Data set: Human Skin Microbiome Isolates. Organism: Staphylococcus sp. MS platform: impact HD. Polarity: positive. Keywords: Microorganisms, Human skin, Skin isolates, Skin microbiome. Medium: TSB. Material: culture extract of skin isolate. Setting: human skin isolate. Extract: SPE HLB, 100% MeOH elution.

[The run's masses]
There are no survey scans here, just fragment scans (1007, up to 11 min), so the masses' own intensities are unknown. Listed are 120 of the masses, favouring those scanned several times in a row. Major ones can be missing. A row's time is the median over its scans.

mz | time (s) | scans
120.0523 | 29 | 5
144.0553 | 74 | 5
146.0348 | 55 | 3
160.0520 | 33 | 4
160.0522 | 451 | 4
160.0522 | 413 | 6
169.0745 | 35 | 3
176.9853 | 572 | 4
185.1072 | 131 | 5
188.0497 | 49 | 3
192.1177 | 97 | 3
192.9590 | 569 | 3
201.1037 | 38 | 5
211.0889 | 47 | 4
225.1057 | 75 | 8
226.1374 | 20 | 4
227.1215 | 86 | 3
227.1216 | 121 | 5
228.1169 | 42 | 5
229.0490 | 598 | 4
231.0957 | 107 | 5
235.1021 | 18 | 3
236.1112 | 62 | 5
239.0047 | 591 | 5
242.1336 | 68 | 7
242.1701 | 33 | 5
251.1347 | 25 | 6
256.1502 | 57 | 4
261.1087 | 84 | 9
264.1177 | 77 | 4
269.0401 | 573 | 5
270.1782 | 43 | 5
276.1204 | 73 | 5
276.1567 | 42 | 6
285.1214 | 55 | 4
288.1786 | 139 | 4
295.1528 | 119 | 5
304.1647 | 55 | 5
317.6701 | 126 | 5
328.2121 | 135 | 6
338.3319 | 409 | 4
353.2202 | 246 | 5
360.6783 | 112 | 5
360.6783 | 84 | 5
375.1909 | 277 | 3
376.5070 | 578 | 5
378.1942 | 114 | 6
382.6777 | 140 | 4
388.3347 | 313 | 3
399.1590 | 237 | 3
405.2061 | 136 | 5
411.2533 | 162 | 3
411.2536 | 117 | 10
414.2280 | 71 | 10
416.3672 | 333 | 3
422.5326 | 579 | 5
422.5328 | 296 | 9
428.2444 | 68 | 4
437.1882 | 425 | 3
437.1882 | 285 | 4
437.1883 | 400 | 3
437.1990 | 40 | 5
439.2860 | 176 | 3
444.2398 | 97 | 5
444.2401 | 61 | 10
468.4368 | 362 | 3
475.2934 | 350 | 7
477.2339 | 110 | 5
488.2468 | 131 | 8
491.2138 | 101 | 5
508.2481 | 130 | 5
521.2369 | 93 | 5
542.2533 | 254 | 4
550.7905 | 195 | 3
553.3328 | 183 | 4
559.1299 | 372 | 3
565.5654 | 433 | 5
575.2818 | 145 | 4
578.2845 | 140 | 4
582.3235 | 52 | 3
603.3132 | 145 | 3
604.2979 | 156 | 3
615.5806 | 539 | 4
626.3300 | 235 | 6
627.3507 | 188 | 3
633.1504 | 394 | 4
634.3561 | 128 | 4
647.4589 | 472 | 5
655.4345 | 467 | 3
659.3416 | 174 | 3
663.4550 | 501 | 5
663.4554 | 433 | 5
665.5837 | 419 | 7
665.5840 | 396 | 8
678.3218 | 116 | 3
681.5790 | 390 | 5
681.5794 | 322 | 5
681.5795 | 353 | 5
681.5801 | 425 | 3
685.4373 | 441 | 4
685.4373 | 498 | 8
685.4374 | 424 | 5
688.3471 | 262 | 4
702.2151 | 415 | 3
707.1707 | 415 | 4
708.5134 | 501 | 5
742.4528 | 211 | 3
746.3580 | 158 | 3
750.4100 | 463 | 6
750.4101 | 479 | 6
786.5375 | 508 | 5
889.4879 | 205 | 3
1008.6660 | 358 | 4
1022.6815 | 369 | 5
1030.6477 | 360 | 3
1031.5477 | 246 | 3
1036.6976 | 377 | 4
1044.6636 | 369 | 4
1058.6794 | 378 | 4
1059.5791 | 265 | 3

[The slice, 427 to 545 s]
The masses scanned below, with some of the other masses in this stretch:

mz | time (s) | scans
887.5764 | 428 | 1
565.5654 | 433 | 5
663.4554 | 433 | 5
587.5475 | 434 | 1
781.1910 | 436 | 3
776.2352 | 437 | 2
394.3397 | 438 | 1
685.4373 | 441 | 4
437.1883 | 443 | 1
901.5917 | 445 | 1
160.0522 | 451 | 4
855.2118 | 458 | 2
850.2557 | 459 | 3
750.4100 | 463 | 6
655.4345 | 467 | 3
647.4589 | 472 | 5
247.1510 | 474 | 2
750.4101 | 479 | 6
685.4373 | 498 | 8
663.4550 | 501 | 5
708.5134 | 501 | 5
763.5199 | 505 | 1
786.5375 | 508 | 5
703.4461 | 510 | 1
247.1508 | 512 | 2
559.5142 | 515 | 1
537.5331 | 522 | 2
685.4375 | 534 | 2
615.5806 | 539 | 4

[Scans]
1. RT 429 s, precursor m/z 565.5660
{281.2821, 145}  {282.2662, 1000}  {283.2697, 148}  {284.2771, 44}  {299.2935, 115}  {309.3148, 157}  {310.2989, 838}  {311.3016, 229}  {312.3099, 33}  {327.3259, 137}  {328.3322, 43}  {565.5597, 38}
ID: Ranked ion formulas (unconfirmed): C36H73N2O2+ 0.22. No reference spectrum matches.

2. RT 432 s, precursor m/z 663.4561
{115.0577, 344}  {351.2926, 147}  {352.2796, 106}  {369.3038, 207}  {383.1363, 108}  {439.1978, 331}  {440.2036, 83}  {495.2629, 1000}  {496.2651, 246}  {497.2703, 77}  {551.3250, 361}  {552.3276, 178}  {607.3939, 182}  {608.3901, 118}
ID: Ion formula C42H64O4P+; adduct and structure open. A better scan would help confirm this.

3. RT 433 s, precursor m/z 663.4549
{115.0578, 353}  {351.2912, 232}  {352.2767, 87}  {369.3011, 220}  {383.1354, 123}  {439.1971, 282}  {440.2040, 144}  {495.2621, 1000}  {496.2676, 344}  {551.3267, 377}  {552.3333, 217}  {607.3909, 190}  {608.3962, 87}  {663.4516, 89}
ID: Ion formula C42H64O4P+; adduct and structure open. A better scan would help confirm this.

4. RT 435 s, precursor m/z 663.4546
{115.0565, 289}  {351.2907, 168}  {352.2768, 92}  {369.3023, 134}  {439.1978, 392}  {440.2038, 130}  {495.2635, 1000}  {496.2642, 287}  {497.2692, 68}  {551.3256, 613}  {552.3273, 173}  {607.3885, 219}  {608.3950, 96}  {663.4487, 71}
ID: Ion formula C42H64O4P+; adduct and structure open. A better scan would help confirm this.

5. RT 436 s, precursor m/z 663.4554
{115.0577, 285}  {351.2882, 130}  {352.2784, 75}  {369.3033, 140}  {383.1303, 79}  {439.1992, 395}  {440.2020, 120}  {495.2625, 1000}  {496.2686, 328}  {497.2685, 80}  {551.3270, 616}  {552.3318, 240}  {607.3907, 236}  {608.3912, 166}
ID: Ion formula C42H64O4P+; adduct and structure open. A better scan would help confirm this.

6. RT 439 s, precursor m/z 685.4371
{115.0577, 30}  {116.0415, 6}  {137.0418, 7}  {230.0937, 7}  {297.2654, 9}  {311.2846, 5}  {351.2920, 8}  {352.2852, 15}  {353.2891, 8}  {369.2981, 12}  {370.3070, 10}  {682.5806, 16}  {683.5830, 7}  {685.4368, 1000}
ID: Ion formula C42H63NaO4P+; adduct and structure open. Another ion of the same compound would help confirm this.

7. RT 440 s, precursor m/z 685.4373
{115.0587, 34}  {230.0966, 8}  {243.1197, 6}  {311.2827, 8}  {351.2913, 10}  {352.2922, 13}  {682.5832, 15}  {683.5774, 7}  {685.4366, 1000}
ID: Ion formula C42H63NaO4P+; adduct and structure open. Another ion of the same compound would help confirm this.

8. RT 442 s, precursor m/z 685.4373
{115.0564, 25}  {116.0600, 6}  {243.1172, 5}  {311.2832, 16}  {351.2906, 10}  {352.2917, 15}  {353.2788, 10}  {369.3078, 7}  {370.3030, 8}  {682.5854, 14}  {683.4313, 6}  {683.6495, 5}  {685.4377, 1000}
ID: Ion formula C42H63NaO4P+; adduct and structure open. Another ion of the same compound would help confirm this.

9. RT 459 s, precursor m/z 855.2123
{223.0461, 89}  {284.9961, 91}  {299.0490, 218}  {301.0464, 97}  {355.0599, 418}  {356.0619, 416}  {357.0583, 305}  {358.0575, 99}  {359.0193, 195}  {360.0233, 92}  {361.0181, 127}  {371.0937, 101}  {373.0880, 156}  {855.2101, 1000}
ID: Best ion formula, uncertain: C42H40NaO18+. A better scan would help confirm this.
Peaks: 301.0464: C17H10NaO4+ | 357.0583: C16H14NaO8+ | 361.0181: C16H9O10+ | 371.0937: C14H20NaO10+ | 855.2101: C42H40NaO18+ precursor

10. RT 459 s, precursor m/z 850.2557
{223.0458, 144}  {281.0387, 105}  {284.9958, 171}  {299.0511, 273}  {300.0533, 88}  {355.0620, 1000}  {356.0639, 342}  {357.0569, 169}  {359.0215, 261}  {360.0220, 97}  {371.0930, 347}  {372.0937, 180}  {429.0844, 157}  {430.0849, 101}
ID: Best ion formula, uncertain: C42H44NO18+. Another ion of the same compound would help confirm this.
Peaks: 223.0458: C7H11O8+ | 284.9958: C6H7NO12+• | 429.0844: C24H15NO7+•

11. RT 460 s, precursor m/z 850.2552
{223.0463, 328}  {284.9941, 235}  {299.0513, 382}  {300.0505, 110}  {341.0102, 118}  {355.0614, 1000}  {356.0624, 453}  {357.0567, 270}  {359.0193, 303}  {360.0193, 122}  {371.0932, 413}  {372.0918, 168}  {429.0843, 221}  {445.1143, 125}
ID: Best ion formula, uncertain: C42H44NO18+. Another ion of the same compound would help confirm this.
Peaks: 300.0505: C15H10NO6+ | 360.0193: C12H10NO12+ | 372.0918: C15H18NO10+ | 429.0843: C24H15NO7+• | 445.1143: C22H21O10+

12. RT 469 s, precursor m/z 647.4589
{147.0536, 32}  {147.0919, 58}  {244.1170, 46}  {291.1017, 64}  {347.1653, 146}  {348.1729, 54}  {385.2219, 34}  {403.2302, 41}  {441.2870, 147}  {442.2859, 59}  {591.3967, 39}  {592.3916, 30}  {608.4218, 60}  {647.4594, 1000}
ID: Best ion formula, uncertain: C42H64O3P+. A better scan would help confirm this.

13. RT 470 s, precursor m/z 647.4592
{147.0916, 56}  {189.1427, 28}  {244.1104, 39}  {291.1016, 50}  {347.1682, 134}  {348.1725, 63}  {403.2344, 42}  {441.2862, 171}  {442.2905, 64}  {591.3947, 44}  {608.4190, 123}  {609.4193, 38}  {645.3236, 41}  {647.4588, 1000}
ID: Losses from the precursor: C4H8 to 591.3947. Low-mass fragments fit 147.0916 C9H11N2+. Formula: undetermined. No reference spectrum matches.

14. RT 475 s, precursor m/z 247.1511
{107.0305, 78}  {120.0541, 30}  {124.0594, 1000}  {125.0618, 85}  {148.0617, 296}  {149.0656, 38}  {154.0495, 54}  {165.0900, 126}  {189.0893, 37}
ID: Formula: undetermined. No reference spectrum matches.

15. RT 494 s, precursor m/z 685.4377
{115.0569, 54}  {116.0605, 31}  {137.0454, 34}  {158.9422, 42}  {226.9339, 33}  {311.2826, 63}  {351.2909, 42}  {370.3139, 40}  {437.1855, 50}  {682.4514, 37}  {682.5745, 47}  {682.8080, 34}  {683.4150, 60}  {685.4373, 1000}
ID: Ion formula C42H63NaO4P+; adduct and structure open. Another ion of the same compound would help confirm this.

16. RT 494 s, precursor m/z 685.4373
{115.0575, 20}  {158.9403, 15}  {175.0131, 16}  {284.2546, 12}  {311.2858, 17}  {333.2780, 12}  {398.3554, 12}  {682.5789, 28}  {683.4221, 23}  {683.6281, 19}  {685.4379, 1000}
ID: Ion formula C42H63NaO4P+; adduct and structure open. Another ion of the same compound would help confirm this.

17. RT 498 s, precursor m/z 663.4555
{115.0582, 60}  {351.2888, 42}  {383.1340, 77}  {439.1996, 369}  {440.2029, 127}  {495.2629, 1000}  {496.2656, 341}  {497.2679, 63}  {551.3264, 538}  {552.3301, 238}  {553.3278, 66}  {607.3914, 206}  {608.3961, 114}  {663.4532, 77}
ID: Ion formula C42H64O4P+; adduct and structure open. A better scan would help confirm this.

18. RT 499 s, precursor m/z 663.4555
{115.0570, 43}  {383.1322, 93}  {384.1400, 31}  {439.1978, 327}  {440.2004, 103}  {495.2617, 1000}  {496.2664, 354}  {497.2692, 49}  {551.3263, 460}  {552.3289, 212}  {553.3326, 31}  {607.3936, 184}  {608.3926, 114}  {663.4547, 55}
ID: Ion formula C42H64O4P+; adduct and structure open. A better scan would help confirm this.

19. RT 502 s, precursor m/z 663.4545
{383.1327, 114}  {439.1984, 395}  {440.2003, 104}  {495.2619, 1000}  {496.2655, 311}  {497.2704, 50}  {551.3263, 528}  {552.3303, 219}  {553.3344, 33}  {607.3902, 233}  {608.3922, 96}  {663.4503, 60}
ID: Ion formula C42H64O4P+; adduct and structure open. A better scan would help confirm this.

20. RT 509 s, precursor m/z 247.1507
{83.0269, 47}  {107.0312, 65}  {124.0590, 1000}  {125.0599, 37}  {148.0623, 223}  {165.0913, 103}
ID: Formula: undetermined. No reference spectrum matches.

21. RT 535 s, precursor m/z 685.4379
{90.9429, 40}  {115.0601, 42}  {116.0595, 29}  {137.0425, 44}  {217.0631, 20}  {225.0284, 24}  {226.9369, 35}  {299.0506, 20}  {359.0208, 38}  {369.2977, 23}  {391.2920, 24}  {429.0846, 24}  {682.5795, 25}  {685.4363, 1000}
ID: Best ion formula, uncertain: C42H63NaO4P+. Another ion of the same compound would help confirm this.

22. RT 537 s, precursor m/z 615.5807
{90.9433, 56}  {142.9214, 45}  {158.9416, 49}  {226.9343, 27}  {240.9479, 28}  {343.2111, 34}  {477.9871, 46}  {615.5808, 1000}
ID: Reads as inorganic or metal-containing ion.

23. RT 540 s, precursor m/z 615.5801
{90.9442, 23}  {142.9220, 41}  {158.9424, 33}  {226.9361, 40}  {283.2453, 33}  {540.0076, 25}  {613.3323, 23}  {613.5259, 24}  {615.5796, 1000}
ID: Reads as inorganic or metal-containing ion.

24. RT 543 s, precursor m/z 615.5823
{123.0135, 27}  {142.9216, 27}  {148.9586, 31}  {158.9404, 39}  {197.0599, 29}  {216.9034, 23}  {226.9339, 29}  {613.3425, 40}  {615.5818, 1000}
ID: Reads as inorganic or metal-containing ion.

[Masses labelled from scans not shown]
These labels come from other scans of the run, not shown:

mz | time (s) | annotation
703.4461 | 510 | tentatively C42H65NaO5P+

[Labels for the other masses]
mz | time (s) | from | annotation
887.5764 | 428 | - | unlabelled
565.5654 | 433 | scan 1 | unlabelled
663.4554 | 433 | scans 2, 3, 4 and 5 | probably C42H64O4P+
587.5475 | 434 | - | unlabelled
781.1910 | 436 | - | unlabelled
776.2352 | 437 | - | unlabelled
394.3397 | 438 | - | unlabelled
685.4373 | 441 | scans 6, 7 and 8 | probably C42H63NaO4P+
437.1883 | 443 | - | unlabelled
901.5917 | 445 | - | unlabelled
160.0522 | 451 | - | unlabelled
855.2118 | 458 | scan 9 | tentatively C42H40NaO18+
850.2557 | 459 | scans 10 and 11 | tentatively C42H44NO18+
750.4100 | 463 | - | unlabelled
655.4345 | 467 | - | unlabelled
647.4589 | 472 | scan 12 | tentatively C42H64O3P+
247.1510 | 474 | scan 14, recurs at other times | unlabelled (perhaps background, or a peak's tail)
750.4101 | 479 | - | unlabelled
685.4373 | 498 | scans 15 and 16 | probably C42H63NaO4P+
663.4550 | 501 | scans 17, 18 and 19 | probably C42H64O4P+
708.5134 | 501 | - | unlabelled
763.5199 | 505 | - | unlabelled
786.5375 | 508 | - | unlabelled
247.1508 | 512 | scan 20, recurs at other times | unlabelled (perhaps background, or a peak's tail)
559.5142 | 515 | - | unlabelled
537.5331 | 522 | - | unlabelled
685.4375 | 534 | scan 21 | tentatively C42H63NaO4P+
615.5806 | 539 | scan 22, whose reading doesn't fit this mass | unlabelled